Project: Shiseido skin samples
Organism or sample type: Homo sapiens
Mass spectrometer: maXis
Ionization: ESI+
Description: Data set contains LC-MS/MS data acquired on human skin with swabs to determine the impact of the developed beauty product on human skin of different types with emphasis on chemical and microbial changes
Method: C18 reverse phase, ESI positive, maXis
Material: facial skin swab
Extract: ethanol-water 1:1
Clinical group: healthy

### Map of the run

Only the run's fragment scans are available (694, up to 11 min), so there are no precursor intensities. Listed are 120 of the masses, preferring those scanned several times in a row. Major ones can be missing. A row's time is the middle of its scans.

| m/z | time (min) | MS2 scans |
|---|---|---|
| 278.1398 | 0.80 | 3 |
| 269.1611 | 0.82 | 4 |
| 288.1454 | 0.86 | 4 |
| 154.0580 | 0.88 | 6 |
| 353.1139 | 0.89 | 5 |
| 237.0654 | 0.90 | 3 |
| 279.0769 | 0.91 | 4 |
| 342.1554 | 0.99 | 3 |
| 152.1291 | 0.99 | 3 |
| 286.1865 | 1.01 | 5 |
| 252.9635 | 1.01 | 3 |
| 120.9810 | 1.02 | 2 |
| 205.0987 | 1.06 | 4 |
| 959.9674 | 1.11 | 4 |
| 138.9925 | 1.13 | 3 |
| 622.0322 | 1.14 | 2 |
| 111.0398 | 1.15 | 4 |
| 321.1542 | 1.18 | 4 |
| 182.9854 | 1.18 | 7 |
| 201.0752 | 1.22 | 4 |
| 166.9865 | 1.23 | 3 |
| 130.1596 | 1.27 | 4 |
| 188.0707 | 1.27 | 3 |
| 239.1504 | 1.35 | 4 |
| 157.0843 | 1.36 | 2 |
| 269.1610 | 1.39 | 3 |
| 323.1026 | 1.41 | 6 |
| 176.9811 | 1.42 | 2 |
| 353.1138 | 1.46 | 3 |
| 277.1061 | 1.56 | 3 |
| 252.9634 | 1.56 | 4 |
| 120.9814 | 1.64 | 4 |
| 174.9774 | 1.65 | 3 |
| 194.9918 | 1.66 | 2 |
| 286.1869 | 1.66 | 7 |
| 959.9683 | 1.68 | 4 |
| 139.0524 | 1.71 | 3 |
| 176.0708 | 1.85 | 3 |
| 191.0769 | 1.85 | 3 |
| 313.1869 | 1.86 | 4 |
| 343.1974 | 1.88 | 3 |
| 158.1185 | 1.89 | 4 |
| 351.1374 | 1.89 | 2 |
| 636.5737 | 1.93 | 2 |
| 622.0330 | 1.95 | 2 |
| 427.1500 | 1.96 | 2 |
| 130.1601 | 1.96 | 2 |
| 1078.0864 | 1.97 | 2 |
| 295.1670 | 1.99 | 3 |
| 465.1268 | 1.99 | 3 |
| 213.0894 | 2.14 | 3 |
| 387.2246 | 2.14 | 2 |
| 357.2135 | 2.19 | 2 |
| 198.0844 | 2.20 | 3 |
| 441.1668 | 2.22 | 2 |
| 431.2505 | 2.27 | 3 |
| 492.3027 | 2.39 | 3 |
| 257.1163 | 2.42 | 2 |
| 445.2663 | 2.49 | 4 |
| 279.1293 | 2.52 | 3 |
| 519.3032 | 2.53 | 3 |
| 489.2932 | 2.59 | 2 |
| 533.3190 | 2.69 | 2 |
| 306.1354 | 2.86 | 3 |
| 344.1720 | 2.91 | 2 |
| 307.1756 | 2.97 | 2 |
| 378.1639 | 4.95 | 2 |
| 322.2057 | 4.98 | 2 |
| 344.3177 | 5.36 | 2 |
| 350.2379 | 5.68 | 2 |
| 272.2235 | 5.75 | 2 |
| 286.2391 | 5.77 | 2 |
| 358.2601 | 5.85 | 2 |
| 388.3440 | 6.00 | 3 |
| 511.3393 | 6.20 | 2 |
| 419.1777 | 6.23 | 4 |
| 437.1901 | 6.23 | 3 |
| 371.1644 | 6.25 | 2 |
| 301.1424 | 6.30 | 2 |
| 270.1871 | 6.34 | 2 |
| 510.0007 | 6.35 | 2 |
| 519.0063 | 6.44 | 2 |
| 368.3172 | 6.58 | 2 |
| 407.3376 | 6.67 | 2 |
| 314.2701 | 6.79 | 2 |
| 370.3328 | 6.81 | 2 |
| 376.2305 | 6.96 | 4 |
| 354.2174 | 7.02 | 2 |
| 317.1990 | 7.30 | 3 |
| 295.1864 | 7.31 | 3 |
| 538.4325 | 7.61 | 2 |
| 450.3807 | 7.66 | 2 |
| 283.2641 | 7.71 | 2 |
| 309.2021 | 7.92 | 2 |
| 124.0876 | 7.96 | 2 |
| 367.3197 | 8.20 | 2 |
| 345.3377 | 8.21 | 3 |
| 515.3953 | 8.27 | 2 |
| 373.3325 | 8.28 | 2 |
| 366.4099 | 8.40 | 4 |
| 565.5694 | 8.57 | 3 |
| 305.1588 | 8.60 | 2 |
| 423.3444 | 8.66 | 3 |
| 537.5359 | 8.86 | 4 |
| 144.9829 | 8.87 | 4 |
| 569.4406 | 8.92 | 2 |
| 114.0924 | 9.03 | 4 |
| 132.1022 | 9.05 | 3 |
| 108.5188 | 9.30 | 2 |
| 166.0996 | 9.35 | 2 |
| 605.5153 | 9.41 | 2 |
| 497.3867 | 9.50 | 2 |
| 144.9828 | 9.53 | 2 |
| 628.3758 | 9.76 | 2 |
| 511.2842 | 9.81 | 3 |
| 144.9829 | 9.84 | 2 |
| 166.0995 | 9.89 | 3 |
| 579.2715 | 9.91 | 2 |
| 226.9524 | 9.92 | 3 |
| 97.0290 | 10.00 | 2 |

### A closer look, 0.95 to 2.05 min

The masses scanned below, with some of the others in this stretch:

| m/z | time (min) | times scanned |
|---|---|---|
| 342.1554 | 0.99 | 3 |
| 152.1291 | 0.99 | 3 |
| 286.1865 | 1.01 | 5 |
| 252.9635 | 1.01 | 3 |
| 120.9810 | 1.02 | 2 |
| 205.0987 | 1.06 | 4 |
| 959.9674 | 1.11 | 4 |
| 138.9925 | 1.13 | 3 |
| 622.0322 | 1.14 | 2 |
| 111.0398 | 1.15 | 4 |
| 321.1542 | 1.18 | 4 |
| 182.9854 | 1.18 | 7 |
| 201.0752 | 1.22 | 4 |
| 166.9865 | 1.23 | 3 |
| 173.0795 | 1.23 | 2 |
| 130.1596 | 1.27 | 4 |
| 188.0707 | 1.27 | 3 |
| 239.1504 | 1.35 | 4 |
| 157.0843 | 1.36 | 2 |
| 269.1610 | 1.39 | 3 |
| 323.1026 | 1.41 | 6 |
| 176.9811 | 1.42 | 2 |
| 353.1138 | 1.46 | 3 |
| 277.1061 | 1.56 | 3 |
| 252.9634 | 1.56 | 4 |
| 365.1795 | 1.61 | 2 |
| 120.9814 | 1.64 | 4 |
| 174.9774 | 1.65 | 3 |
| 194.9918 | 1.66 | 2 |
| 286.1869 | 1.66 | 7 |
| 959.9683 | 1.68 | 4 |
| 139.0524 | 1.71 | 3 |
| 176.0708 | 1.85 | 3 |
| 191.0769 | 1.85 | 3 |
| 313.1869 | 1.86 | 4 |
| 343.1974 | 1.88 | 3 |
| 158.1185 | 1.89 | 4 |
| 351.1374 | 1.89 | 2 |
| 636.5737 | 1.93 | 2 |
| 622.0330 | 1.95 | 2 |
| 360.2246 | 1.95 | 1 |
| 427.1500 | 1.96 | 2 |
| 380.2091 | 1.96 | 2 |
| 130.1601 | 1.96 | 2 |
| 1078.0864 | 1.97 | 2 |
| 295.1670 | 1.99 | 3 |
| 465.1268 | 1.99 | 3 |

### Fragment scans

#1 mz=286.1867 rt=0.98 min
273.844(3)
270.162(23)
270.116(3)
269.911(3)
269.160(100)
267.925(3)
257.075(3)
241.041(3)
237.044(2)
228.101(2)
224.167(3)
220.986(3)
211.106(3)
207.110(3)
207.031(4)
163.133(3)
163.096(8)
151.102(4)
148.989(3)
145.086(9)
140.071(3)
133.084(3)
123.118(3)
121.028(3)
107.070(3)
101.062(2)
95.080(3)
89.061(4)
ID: Likely formula C11H24O7 ([M+NH4]+, ion C11H28NO7+). Confidence 0.94.
Possible structures for C11H24O7 [M+NH4]+ (probability):
  1,3-bis[2-(2-hydroxyethoxy)ethoxy]propan-2-ol, OCCOCCOCC(O)COCCOCCO, p=0.27
  OCCOCC(CO)(COCCO)COCCO, p=0.10
  COCC(O)COCC(O)COCC(O)COC, p=0.05
  COCC(CO)(CO)COCC(CO)(CO)CO, p=0.04
  OCCOCCOCCOCC(CO)(CO)CO, p=0.04
  not listed, p=0.50
Peak assignments:
  145.086: C7H13O3+
  269.160: C11H25O7+ (NH3 lost)

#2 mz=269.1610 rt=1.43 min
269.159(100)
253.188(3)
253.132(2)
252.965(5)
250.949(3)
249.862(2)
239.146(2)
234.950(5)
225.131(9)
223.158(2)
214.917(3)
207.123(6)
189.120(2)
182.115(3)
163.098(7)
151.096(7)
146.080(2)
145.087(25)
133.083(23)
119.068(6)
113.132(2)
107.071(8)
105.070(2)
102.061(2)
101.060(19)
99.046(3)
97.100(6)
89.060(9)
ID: Likely formula C11H24O7 ([M+H]+, ion C11H25O7+). Confidence 0.93. Class: Glycerolipids.
Possible structures for C11H24O7 [M+H]+ (probability):
  1,3-bis[2-(2-hydroxyethoxy)ethoxy]propan-2-ol, OCCOCCOCC(O)COCCOCCO, p=0.15
  OCCOCCOCCOCC(O)COCCO (in silico), p=0.08
  OCCOCCOCCOCCOCC(O)CO, p=0.08
  2-[2-[1,3-bis(2-hydroxyethoxy)propan-2-yloxy]ethoxy]ethanol, OCCOCCOC(COCCO)COCCO, p=0.04
  not listed, p=0.65
Peak assignments:
  89.060: C4H9O2+ (C7H16O5 lost)
  97.100: C7H13+
  99.046: C5H7O2+
  101.060: C5H9O2+
  105.070: C8H9+
  107.071: C4H11O3+ (C7H14O4 lost)
  113.132: C8H17+ (C3H8O7 lost)
  145.087: C7H13O3+
  151.096: C6H15O4+ (C5H10O3 lost)
  163.098: C7H15O4+ (C4H10O3 lost)
  207.123: C9H19O5+ (C2H6O2 lost)
  269.159: C11H25O7+ precursor

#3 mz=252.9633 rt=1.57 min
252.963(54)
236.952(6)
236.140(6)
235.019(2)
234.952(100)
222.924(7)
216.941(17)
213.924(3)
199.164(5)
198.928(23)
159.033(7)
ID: Reads as inorganic or metal-containing ion. Confidence 0.80.

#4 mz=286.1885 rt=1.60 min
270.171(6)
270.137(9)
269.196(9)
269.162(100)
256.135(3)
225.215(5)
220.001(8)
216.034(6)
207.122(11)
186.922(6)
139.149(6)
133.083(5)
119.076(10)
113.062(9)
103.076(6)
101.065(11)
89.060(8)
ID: Likely formula C11H24O7 ([M+NH4]+, ion C11H28NO7+). A better scan would help confirm this. Confidence 0.78.
Possible structures for C11H24O7 [M+NH4]+ (probability):
  2-[2-[2,3-bis(2-hydroxyethoxy)propoxy]ethoxy]ethanol, OCCOCCOCC(COCCO)OCCO, p=0.10
  1,3-bis[2-(2-hydroxyethoxy)ethoxy]propan-2-ol, OCCOCCOCC(O)COCCOCCO, p=0.10
  OCCOCC(CO)(COCCO)COCCO, p=0.05
  COCC(CO)(CO)COCC(CO)(CO)CO, p=0.04
  not listed, p=0.71
Peak assignments:
  89.060: C4H9O2+
  103.076: C5H11O2+
  113.062: C6H9O2+
  139.149: C10H19+
  207.122: C9H19O5+
  269.162: C11H25O7+ (NH3 lost)

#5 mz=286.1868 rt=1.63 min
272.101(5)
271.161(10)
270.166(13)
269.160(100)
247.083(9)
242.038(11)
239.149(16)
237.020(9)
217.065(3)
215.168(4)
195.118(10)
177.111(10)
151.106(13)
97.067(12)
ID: Likely formula C11H24O7 ([M+NH4]+, ion C11H28NO7+). A better scan would help confirm this. Confidence 0.83.
Possible structures for C11H24O7 [M+NH4]+ (probability):
  2-[2-[2,3-bis(2-hydroxyethoxy)propoxy]ethoxy]ethanol, OCCOCCOCC(COCCO)OCCO, p=0.11
  1,3-bis[2-(2-hydroxyethoxy)ethoxy]propan-2-ol, OCCOCCOCC(O)COCCOCCO, p=0.11
  OCCOCC(CO)(COCCO)COCCO, p=0.06
  COCC(CO)(CO)COCC(CO)(CO)CO, p=0.05
  not listed, p=0.67
Peak assignments:
  97.067: C6H9O+
  177.111: C8H17O4+
  239.149: C10H23O6+ (CH5NO lost)
  269.160: C11H25O7+ (NH3 lost)

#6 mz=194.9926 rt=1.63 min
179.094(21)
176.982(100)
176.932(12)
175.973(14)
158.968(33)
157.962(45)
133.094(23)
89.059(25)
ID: Losses from the precursor: H2O to 176.982. Formula: undetermined. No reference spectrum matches.

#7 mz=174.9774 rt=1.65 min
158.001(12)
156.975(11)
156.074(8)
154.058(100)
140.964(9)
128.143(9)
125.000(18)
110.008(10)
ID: Reads as inorganic or metal-containing ion. A better scan would help confirm this. Confidence 0.62.

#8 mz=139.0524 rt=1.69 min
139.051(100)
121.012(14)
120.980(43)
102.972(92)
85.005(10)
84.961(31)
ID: Reads as inorganic or metal-containing ion. Confidence 0.80.

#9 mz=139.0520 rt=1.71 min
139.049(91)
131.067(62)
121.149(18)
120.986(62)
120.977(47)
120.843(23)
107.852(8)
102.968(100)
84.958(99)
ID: Reads as inorganic or metal-containing ion. Confidence 0.80.

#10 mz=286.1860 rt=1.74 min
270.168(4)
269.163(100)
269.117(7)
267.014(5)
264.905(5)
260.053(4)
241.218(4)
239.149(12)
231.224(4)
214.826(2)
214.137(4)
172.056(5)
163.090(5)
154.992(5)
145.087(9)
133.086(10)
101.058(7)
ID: Formula: undetermined. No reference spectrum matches.

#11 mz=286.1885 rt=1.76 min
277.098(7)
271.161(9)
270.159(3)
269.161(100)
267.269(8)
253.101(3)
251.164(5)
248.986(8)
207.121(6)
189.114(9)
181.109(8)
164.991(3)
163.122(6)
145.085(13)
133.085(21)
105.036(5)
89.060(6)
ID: Likely formula C11H24O7 ([M+NH4]+, ion C11H28NO7+). A better scan would help confirm this. Confidence 0.85.
Possible structures for C11H24O7 [M+NH4]+ (probability):
  1,3-bis[2-(2-hydroxyethoxy)ethoxy]propan-2-ol, OCCOCCOCC(O)COCCOCCO, p=0.22
  OCCOCC(CO)(COCCO)COCCO, p=0.08
  COCC(O)COCC(O)COCC(O)COC, p=0.04
  COCC(CO)(CO)COCC(CO)(CO)CO, p=0.03
  OCCOCCOCCOCC(CO)(CO)CO, p=0.03
  not listed, p=0.60
Peak assignments:
  89.060: C4H9O2+
  133.085: C6H13O3+
  145.085: C7H13O3+
  181.109: C7H17O5+ (C4H11NO2 lost)
  189.114: C9H17O4+
  207.121: C9H19O5+
  269.161: C11H25O7+ (NH3 lost)

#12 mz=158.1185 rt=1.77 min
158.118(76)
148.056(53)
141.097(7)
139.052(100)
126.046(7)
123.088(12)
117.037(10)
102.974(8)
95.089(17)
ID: Tentative composition C8H16NO2+. A better scan would help confirm this. Much of the strong signal is not assigned to this ion.

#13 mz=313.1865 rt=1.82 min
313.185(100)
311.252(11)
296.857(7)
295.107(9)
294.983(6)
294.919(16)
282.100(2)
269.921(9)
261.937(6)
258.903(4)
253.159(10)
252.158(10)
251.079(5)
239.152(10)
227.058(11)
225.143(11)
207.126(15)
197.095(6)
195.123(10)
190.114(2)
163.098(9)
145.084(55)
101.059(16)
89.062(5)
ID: The ion is C13H29O8+. A better scan would help confirm this.

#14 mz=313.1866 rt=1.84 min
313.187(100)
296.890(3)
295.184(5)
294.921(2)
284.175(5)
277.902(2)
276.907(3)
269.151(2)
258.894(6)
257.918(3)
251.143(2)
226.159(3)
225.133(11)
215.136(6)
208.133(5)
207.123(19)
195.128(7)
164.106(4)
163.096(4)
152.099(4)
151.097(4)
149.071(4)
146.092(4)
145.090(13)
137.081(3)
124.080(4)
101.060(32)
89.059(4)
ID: Likely formula C13H28O8 ([M+H]+, ion C13H29O8+). Confidence 0.92. Class: Glycerolipids. A better scan would help confirm this.
Possible structures for C13H28O8 [M+H]+ (probability):
  OCCOCCOCCOCC(O)COCCOCCO (in silico), p=0.09
  pentaerythritol ethoxylate (3/4 EO/OH), OCCOCC(COCCO)(COCCO)COCCO, p=0.05
  OCCOCCOCCOCCOCC(O)COCCO (in silico), p=0.03
  not listed, p=0.83
Peak assignments:
  89.059: C4H9O2+
  101.060: C5H9O2+
  137.081: C5H13O4+ (C8H16O4 lost)
  151.097: C6H15O4+ (C7H14O4 lost)
  163.096: C7H15O4+ (C6H14O4 lost)
  207.123: C9H19O5+ (C4H10O3 lost)
  225.133: C9H21O6+ (C4H8O2 lost)
  313.187: C13H29O8+ precursor

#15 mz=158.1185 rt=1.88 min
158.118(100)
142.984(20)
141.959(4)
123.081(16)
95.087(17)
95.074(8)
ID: Likely formula C8H15NO2 ([M+H]+, ion C8H16NO2+). Confidence 0.76.
Possible structures for C8H15NO2 [M+H]+ (probability):
  tranexamic acid, NCC1CCC(C(=O)O)CC1, p=0.41
  3-amino-2,3-dimethylcyclopentane-1-carboxylic acid, CC1C(C(=O)O)CCC1(C)N, p=0.04
  not listed, p=0.55
Peak assignments:
  95.087: C7H11+ (CH5NO2 lost)
  123.081: C8H11O+ (H2O + NH3 lost)
  158.118: C8H16NO2+ precursor

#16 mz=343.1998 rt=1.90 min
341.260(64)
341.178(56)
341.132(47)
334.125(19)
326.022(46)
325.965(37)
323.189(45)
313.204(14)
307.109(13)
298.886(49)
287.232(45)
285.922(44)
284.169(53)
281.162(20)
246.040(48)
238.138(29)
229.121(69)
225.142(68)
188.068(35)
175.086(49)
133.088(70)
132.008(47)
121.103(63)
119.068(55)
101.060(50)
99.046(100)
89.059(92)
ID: Small ions: 121.103 C9H13+, 89.059 C4H9O2+. Commonly read as 89.059 (polyethylene glycol unit), though other structures fit. Formula: undetermined. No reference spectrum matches.

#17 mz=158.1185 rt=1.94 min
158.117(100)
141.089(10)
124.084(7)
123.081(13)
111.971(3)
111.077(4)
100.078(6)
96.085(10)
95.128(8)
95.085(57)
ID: The ion is C8H16NO2+. A better scan would help confirm this. Confidence 0.94.
Peak assignments:
  95.085: C7H11+ (CH5NO2 lost)
  123.081: C8H11O+ (H2O + NH3 lost)
  158.117: C8H16NO2+ precursor

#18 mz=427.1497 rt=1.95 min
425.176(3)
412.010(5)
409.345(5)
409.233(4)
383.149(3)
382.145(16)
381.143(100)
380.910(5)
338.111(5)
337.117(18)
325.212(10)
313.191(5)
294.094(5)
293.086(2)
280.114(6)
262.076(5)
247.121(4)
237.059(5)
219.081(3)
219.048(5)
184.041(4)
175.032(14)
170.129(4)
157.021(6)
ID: Tentative composition C23H21F2N2O4+. A better scan would help confirm this. Confidence 0.75.
Peak assignments:
  381.143: C22H19F2N2O2+ (CH2O2 lost)

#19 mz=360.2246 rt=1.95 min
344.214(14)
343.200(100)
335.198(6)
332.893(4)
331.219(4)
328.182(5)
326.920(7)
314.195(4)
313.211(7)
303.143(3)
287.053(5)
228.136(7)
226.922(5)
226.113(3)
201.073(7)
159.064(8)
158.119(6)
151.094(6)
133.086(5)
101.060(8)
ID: Losses from the precursor: NH3 to 343.200. Formula candidates: C20H30N3O3+ 0.37. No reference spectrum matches.

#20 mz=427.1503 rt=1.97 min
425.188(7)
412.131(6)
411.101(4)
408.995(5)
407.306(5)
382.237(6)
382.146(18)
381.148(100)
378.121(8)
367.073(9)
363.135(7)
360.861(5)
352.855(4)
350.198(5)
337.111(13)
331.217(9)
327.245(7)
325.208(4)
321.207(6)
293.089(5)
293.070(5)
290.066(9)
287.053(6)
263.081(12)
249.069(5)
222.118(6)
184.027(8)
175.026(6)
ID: Tentative composition C23H21F2N2O4+. A better scan would help confirm this.

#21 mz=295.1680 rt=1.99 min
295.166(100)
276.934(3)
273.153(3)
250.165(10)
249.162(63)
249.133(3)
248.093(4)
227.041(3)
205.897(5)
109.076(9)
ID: Tentative composition C15H23N2O4+. A better scan would help confirm this. Confidence 0.70.
Peak assignments:
  109.076: C6H9N2+ (C9H14O4 lost)
  249.162: C14H21N2O2+ (CH2O2 lost)
  295.166: C15H23N2O4+ precursor

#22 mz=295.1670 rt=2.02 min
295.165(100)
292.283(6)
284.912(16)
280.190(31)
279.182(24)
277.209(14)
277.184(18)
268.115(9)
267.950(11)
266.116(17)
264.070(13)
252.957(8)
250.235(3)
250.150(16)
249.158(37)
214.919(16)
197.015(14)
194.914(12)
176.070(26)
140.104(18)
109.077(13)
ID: Tentative composition C15H23N2O4+. A better scan would help confirm this. Much of the strong signal is not assigned to this ion.

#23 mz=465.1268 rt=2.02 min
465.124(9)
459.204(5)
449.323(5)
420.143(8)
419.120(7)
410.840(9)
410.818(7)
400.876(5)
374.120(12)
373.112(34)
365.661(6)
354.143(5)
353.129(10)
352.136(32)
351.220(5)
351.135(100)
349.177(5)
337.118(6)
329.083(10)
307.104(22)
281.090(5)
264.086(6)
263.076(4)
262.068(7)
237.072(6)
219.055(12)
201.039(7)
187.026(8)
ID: Formula candidates: C19H21N4O10+ 0.38. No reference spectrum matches.

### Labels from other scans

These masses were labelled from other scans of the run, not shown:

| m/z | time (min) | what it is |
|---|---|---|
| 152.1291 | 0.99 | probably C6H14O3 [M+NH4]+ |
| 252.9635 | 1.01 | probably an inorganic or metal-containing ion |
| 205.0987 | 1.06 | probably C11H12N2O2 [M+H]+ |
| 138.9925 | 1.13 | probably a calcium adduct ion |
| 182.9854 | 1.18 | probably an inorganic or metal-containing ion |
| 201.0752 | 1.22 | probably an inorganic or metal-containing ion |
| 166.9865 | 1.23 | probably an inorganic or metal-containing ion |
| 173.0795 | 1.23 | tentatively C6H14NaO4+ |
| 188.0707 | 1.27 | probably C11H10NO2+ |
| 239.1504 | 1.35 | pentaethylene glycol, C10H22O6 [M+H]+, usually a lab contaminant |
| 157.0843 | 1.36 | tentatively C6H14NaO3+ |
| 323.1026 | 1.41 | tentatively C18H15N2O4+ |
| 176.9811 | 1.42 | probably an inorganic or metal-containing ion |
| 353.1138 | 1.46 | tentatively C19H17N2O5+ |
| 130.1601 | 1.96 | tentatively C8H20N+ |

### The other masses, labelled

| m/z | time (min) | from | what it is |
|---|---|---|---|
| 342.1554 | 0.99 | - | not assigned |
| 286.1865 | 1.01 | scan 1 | probably C11H24O7 [M+NH4]+ |
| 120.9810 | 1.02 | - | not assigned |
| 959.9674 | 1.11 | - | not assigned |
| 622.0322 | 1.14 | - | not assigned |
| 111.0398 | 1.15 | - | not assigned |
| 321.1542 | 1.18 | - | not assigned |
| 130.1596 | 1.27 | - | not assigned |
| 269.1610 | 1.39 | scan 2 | probably C11H24O7 [M+H]+ |
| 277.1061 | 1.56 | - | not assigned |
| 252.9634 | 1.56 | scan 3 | probably an inorganic or metal-containing ion |
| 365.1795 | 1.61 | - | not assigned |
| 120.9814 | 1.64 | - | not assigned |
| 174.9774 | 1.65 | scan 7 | probably an inorganic or metal-containing ion |
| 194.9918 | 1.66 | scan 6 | not assigned |
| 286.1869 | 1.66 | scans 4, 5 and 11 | probably C11H24O7 [M+NH4]+ |
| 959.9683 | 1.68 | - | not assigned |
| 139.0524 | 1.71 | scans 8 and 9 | probably an inorganic or metal-containing ion |
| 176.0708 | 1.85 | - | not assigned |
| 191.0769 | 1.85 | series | probably an ethoxylated polymer, in a series with steps of C2H4O |
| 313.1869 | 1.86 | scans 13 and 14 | probably C13H28O8 [M+H]+, in a PEG-type series, so probably a contaminant |
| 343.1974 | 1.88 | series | probably an ethoxylated polymer, in a series with steps of C2H4O |
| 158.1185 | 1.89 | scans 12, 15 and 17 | probably C8H15NO2 [M+H]+ |
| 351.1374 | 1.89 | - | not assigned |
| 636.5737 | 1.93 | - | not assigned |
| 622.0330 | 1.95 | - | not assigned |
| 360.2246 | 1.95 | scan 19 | not assigned |
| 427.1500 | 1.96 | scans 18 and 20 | tentatively C23H21F2N2O4+ |
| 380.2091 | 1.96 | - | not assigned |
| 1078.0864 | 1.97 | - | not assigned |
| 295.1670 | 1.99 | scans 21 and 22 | tentatively C15H23N2O4+ |
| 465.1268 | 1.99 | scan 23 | not assigned |